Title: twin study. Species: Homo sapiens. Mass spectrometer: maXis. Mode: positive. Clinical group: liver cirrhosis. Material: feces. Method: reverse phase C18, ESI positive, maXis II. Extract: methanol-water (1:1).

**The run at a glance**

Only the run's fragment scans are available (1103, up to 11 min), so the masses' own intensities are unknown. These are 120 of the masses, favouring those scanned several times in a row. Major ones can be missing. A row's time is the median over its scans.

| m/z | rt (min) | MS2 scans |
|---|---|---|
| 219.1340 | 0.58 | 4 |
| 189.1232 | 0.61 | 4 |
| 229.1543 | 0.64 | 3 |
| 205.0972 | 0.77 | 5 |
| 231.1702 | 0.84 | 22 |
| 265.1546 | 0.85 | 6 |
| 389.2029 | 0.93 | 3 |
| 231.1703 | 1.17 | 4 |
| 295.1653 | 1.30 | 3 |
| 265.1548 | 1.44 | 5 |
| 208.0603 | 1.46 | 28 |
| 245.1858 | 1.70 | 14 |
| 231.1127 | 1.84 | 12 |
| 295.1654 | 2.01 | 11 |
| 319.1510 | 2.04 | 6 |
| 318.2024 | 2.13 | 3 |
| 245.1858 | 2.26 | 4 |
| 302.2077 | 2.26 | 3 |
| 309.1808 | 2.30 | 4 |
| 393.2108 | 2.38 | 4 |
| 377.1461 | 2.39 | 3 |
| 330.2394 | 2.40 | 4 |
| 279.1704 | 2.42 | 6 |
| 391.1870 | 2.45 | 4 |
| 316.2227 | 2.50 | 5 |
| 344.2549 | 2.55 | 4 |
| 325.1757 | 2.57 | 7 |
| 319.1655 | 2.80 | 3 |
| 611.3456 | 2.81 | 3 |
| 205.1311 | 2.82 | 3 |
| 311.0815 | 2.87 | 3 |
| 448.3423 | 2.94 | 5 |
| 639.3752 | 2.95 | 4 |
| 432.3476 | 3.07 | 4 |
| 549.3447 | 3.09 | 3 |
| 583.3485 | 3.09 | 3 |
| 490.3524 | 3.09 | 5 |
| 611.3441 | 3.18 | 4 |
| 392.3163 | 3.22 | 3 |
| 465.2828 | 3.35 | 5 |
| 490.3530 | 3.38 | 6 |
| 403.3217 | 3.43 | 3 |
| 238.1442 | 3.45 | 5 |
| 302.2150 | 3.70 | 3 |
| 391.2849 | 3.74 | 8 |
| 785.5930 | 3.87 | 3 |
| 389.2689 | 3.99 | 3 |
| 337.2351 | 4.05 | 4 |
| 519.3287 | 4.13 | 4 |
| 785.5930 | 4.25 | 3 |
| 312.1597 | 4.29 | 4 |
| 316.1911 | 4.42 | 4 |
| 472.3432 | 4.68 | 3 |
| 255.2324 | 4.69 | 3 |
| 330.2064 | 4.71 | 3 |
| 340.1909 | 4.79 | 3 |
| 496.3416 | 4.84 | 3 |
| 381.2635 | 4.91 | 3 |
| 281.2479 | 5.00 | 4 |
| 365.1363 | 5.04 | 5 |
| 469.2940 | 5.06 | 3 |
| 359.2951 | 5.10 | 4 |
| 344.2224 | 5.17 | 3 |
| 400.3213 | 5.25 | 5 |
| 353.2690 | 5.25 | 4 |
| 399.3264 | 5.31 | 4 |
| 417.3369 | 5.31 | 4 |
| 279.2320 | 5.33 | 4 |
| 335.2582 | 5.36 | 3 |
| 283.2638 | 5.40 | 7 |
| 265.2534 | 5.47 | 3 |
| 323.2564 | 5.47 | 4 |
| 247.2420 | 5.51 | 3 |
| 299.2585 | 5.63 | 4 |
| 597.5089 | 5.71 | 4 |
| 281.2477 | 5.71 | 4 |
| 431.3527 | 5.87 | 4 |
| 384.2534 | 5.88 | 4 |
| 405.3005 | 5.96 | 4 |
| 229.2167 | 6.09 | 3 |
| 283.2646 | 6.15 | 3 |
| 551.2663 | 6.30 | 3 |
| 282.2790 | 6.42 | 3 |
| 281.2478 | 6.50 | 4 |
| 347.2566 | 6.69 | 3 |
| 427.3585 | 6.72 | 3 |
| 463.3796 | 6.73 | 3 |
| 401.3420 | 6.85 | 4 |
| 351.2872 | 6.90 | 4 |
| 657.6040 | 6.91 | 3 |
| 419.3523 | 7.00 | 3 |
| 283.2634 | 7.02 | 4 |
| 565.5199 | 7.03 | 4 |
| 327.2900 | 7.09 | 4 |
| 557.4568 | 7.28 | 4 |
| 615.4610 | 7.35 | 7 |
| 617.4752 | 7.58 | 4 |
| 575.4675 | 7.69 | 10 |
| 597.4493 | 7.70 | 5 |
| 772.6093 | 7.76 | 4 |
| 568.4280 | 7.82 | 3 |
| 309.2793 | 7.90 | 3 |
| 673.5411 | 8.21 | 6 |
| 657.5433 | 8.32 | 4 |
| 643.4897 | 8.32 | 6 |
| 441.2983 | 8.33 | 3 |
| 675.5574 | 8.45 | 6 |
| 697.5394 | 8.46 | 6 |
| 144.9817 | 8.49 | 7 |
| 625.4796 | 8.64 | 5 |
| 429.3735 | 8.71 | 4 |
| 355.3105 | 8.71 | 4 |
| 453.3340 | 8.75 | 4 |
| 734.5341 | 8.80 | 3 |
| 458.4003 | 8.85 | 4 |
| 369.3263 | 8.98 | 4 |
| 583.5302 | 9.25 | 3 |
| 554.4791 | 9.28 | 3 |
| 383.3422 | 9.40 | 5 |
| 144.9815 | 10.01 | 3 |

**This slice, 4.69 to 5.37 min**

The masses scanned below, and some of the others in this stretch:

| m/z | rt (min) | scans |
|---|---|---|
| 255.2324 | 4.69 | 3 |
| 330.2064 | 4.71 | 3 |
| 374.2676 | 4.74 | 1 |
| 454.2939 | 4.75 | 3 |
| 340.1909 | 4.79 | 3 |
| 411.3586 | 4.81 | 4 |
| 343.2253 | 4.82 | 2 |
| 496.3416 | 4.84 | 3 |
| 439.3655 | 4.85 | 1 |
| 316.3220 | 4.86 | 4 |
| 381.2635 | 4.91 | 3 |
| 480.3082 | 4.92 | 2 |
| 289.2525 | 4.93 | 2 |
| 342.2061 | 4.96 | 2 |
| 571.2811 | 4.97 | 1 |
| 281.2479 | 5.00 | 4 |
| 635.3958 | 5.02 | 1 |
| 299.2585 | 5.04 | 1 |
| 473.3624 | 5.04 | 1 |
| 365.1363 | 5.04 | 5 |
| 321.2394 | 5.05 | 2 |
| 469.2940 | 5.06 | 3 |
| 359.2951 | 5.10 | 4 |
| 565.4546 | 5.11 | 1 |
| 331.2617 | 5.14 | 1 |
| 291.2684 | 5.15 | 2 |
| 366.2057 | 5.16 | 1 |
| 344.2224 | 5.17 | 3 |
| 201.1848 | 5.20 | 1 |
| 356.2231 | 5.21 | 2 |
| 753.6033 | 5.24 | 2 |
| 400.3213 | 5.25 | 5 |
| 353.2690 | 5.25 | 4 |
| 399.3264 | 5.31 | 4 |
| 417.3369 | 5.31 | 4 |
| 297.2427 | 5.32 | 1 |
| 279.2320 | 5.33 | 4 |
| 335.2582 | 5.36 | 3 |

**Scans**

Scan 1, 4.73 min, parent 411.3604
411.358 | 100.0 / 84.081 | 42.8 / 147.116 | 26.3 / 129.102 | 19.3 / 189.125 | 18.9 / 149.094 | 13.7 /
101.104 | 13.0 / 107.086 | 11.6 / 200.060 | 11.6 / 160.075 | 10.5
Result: Ion formula probably C24H47N2O3+. This scan alone may not settle the call.

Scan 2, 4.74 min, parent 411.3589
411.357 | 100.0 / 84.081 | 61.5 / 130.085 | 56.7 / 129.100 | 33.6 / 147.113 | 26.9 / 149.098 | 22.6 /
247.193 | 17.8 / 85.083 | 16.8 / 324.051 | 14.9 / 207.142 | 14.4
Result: C24H47N2O3+; most likely C24H46N2O3 as [M+H]+. No structure assigned. Some main peaks are unassigned, so the spectrum may be mixed.

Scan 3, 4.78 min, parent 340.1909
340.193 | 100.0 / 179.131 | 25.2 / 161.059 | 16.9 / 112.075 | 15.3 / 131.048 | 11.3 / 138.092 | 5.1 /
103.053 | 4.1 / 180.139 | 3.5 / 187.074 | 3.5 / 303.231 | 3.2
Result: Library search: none. No formula scored well. Small ions: 138.092 C8H12NO+.

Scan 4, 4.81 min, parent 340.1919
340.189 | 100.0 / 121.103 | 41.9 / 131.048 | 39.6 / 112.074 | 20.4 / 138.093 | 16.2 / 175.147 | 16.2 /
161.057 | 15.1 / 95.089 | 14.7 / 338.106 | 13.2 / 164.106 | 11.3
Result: Ion formula probably C21H26NO3+. This scan alone may not settle the call.

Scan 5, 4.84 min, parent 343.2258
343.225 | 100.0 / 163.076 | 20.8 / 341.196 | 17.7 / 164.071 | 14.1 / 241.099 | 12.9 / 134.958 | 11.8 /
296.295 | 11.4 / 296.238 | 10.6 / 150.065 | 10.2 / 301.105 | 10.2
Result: Ion formula probably C22H31O3+.

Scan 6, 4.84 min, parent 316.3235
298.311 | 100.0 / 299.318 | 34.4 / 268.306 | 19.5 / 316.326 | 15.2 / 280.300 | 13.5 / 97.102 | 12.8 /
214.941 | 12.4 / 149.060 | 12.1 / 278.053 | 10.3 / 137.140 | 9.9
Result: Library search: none. No formula scored well.

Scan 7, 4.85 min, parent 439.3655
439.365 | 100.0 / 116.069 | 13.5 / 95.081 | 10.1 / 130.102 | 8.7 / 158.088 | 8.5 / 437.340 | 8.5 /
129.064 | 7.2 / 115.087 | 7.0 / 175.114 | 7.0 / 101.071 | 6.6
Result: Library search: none. No formula scored well. Small ions: 115.087 C5H11N2O+, 101.071 C4H9N2O+.

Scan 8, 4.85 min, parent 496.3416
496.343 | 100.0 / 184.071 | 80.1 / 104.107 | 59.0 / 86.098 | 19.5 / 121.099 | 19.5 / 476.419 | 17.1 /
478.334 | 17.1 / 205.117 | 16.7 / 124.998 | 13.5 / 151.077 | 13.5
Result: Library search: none. No formula scored well. Small ions: 104.107 C5H14NO+.

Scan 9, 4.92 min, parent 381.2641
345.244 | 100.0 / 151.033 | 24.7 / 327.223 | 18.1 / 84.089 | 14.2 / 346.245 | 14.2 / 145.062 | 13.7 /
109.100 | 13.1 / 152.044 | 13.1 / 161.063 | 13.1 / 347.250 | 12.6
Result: Ion formula probably C22H37O5+.

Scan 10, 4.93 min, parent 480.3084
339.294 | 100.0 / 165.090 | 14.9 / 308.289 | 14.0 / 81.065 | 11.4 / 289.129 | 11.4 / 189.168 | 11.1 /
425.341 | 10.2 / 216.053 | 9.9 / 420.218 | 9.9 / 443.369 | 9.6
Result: Ion formula C23H47NO7P+; adduct and structure open. Some main peaks are unassigned, so the spectrum may be mixed.

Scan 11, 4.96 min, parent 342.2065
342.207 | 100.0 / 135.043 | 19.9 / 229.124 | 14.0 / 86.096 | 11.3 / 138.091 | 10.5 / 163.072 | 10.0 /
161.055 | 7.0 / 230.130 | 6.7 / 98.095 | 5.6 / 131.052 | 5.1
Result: Ion formula C21H28NO3+; adduct and structure open.

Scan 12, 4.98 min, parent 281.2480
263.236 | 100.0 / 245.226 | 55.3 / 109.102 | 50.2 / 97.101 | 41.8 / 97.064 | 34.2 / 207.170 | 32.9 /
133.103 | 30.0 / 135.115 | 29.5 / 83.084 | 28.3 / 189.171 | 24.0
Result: Ion formula C18H33O2+; adduct and structure open.

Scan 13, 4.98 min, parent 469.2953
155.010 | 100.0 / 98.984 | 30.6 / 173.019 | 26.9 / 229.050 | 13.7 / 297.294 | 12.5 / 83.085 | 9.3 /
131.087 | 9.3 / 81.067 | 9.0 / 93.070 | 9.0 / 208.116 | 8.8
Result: Ion formula probably C22H46O8P+. This scan alone may not settle the call.
Annotated peaks: 155.010 = C3H8O5P+; 98.984 = H4O4P+; 93.070 = C7H9+; 83.085 = C6H11+

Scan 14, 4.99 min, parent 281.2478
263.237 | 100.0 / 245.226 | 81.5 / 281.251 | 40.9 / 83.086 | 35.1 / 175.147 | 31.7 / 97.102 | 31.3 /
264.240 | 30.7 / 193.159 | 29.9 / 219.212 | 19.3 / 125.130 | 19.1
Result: C18H33O2+; most likely C18H32O2 as [M+H]+. No structure assigned. Class: Fatty Acyls.
Annotated peaks: 263.237 = C18H31O+ loss of H2O; 245.226 = C18H29+ loss of 2 H2O; 193.159 = C13H21O+ loss of C5H12O; 97.102 = C7H13+; 83.086 = C6H11+

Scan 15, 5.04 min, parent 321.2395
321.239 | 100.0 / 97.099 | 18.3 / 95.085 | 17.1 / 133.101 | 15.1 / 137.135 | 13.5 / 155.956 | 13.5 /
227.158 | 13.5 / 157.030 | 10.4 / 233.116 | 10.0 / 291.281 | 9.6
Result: Ion formula probably C18H34NaO3+. This scan alone may not settle the call.

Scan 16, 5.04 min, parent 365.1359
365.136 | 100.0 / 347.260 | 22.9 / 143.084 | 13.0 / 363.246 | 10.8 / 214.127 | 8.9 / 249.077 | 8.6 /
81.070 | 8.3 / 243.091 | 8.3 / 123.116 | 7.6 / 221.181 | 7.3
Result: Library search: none. No formula scored well. Small ions: 123.116 C9H15+, 81.070 C6H9+.

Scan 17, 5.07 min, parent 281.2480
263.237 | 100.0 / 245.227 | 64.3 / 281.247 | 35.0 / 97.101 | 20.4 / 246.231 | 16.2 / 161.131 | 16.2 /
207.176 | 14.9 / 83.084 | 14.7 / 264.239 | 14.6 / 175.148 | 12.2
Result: C18H33O2+; most likely C18H32O2 as [M+H]+. No structure assigned. Class: Fatty Acyls.
Annotated peaks: 281.247 = C18H33O2+ (precursor); 263.237 = C18H31O+ loss of H2O; 245.227 = C18H29+ loss of 2 H2O; 97.101 = C7H13+; 83.084 = C6H11+

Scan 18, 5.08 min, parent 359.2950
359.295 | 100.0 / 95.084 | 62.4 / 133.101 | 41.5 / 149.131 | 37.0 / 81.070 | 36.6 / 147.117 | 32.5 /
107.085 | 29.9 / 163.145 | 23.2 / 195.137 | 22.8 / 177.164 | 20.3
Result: Ion formula C24H39O2+; adduct and structure open. This scan alone may not settle the call.

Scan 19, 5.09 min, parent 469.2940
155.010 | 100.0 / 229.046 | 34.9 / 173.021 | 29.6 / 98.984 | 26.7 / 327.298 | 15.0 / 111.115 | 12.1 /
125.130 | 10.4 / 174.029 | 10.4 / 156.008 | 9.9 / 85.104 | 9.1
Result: A weak lead: LPG O-16:1, C22H45O8P, [M+H]+. This scan alone may not settle the call.
Annotated peaks: 229.046 = C6H14O7P+; 173.021 = C3H10O6P+; 155.010 = C3H8O5P+; 98.984 = H4O4P+

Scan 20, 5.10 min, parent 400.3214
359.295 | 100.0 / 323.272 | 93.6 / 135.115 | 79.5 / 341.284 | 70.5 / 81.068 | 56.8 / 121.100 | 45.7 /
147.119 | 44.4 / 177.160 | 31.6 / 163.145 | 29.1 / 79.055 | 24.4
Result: Ion formula probably C26H42NO2+. This scan alone may not settle the call. Some main peaks are unassigned, so the spectrum may be mixed.

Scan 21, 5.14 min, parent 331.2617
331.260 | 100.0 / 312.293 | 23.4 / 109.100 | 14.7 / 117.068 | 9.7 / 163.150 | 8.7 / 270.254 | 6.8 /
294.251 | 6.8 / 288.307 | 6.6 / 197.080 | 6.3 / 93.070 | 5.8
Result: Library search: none. No formula scored well. Small ions: 93.070 C7H9+.

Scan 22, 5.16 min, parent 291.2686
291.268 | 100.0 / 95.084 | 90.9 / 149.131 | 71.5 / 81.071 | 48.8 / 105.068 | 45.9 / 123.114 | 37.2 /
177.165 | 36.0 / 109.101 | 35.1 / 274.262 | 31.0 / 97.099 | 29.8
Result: Ion formula C20H35O+; adduct and structure open.

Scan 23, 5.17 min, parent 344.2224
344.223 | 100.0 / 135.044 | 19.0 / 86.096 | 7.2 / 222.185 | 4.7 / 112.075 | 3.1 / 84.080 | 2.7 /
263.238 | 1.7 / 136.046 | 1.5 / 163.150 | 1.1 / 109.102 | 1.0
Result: Tentatively Piperolein B, O=C(CCCCCCC=Cc1ccc2c(c1)OCO2)N1CCCCC1 (C21H29NO3, [M+H]+). Class: Benzodioxoles.
Annotated peaks: 344.223 = C21H30NO3+ (precursor); 222.185 = C14H24NO+; 135.044 = C8H7O2+; 112.075 = C6H10NO+; 86.096 = C5H12N+; 84.080 = C5H10N+
Candidates for C21H29NO3 [M+H]+, with the chance of each: Piperolein B, O=C(CCCCCCC=Cc1ccc2c(c1)OCO2)N1CCCCC1 0.55; not listed 0.45

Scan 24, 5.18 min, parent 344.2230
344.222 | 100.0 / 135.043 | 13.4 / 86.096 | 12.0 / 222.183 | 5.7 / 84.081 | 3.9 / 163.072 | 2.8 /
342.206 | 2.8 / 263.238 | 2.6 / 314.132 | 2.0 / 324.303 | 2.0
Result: Tentatively Piperolein B, O=C(CCCCCCC=Cc1ccc2c(c1)OCO2)N1CCCCC1 or a related isomer (C21H29NO3, [M+H]+).

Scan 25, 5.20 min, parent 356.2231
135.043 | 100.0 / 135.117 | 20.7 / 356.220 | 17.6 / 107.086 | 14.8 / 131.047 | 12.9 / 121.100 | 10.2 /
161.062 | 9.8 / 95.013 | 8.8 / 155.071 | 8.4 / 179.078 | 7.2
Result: Ion formula probably C22H30NO3+. This scan alone may not settle the call.
Annotated peaks: 356.220 = C22H30NO3+ (precursor); 135.117 = C10H15+; 135.043 = C8H7O2+; 107.086 = C8H11+; 95.013 = C5H3O2+

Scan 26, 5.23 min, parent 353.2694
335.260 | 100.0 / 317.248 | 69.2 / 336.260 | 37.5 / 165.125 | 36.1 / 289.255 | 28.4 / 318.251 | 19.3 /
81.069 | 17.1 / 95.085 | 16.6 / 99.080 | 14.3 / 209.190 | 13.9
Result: Ion formula probably C21H37O4+. This scan alone may not settle the call.

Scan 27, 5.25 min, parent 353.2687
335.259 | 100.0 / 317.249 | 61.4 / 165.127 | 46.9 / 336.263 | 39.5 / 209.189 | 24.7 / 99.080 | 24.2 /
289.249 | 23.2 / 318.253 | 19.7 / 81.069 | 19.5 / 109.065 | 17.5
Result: C21H37O4+; most likely C21H36O4 as [M+H]+. No structure assigned.
Annotated peaks: 335.259 = C21H35O3+ loss of H2O; 209.189 = C14H25O+; 165.127 = C11H17O+; 109.065 = C7H9O+; 99.080 = C6H11O+; 81.069 = C6H9+

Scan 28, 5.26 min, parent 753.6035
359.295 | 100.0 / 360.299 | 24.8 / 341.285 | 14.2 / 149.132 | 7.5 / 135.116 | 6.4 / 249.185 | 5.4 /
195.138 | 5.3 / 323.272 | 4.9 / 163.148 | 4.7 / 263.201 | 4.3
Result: Ion formula C48H81O6+; adduct and structure open. Class: Steroids and steroid derivatives.
Annotated peaks: 359.295 = C24H39O2+; 341.285 = C24H37O+; 323.272 = C24H35+; 263.201 = C17H27O2+; 249.185 = C16H25O2+; 195.138 = C12H19O2+; 163.148 = C12H19+; 149.132 = C11H17+; 135.116 = C10H15+

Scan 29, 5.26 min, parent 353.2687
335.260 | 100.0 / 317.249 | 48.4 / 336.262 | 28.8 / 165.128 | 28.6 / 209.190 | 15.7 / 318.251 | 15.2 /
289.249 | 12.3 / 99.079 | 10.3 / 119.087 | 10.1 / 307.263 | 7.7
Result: Ion formula probably C21H37O4+. This scan alone may not settle the call.

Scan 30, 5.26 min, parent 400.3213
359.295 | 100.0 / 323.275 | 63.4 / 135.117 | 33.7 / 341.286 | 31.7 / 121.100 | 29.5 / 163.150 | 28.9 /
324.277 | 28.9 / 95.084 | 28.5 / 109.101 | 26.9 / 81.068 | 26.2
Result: Ion formula C26H42NO2+; adduct and structure open. This scan alone may not settle the call.

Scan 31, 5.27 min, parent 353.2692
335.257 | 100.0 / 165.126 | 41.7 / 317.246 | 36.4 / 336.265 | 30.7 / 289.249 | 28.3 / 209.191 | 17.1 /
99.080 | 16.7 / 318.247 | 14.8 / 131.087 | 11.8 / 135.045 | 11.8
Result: Ion formula probably C21H37O4+.
Annotated peaks: 336.265 = C21H36O3+•; 335.257 = C21H35O3+ loss of H2O; 317.246 = C21H33O2+ loss of 2 H2O; 209.191 = C14H25O+; 165.126 = C11H17O+; 99.080 = C6H11O+

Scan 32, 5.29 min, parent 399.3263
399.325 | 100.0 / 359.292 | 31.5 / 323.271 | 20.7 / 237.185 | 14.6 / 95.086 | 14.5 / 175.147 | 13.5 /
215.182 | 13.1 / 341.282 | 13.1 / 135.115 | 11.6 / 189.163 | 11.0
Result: Ion formula probably C27H43O2+. Class: Steroids and steroid derivatives.
Annotated peaks: 399.325 = C27H43O2+ (precursor); 359.292 = C24H39O2+ loss of C3H4; 341.282 = C24H37O+ loss of C3H6O; 323.271 = C24H35+ loss of C3H8O2; 237.185 = C15H25O2+; 189.163 = C14H21+; 175.147 = C13H19+; 95.086 = C7H11+

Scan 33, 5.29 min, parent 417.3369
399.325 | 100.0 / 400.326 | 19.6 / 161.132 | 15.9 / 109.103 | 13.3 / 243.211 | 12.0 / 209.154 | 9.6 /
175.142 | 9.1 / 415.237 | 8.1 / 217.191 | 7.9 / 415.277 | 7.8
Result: Ion formula C27H45O3+; adduct and structure open.
Annotated peaks: 399.325 = C27H43O2+ loss of H2O; 243.211 = C18H27+; 209.154 = C13H21O2+; 161.132 = C12H17+

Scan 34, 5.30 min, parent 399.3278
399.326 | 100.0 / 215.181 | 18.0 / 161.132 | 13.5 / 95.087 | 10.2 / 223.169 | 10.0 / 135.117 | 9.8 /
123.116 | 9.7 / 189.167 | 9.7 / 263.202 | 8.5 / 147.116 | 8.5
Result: Ion formula probably C27H43O2+.

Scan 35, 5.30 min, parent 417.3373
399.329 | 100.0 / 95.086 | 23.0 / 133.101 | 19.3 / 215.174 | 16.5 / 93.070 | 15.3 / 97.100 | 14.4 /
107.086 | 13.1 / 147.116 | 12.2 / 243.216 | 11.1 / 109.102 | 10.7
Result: Ion formula C27H45O3+; adduct and structure open.

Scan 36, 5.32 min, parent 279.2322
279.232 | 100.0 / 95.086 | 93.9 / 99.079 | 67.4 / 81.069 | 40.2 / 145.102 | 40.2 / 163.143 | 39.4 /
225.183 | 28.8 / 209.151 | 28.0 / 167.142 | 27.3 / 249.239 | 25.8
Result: Ion formula C18H31O2+; adduct and structure open.

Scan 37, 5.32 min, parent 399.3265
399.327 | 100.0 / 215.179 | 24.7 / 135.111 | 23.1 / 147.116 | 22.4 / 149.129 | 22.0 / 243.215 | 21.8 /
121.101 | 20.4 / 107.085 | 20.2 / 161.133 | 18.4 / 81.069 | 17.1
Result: Ion formula C27H43O2+; adduct and structure open.

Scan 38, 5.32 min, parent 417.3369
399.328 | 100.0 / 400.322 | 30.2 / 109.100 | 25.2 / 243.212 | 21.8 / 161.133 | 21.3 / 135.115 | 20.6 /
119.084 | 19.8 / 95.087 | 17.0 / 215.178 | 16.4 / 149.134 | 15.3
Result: Ion formula C27H45O3+; adduct and structure open. This scan alone may not settle the call.

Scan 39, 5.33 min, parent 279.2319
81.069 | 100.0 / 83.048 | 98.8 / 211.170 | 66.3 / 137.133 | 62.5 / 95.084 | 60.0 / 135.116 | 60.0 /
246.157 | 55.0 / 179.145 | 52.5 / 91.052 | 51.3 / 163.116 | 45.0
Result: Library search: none. No formula scored well. Losses from the precursor: C5H8 to 211.170. Small ions: 135.116 C10H15+.

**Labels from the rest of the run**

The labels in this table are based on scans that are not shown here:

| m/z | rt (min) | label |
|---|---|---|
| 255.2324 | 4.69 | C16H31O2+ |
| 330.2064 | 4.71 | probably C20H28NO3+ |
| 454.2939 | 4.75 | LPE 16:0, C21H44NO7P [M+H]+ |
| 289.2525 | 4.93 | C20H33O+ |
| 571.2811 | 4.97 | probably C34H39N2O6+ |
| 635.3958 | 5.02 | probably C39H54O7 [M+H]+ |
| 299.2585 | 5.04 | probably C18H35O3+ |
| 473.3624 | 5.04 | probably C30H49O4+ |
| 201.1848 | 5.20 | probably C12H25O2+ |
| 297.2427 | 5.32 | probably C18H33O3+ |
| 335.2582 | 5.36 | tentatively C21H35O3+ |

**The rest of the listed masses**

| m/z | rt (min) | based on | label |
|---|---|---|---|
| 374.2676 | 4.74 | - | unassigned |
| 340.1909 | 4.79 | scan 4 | tentatively C21H26NO3+ |
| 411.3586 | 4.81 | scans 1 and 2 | probably C24H46N2O3 [M+H]+ (the spectrum may be mixed) |
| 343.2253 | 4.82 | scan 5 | tentatively C22H31O3+ |
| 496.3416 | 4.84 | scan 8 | unassigned |
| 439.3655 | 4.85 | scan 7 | unassigned |
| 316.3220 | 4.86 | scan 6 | unassigned |
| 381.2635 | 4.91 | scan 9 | tentatively C22H37O5+ |
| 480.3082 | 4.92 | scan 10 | probably C23H47NO7P+ (the spectrum may be mixed) |
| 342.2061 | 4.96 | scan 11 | probably C21H28NO3+ |
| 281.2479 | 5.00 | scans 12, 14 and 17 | probably C18H32O2 [M+H]+ |
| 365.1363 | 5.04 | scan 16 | unassigned |
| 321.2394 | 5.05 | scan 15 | tentatively C18H34NaO3+ |
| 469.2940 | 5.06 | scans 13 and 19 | tentatively LPG O-16:1, C22H45O8P [M+H]+ |
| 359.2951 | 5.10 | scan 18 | probably C24H39O2+ |
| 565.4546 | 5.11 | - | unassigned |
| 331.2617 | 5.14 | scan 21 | unassigned |
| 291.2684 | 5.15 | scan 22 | probably C20H35O+ |
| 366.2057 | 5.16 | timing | probably [M+Na]+ of the molecule that gives 344.2224 (tentatively Piperolein B) |
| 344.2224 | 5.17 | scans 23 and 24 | tentatively Piperolein B, C21H29NO3 [M+H]+ |
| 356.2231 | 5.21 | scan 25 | tentatively C22H30NO3+ |
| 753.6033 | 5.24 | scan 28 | C48H81O6+ |
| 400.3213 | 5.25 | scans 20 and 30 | tentatively C26H42NO2+ (the spectrum may be mixed) |
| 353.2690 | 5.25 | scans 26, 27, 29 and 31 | probably C21H36O4 [M+H]+ |
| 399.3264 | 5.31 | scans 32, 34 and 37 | tentatively C27H43O2+ |
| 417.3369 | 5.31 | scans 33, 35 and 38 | C27H45O3+ |
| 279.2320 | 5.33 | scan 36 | probably C18H31O2+ |

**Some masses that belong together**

- At 5.17 min, 2 masses probably come from one molecule, tentatively Piperolein B (C21H29NO3): 344.2224 [M+H]+ and 366.2057 [M+Na]+.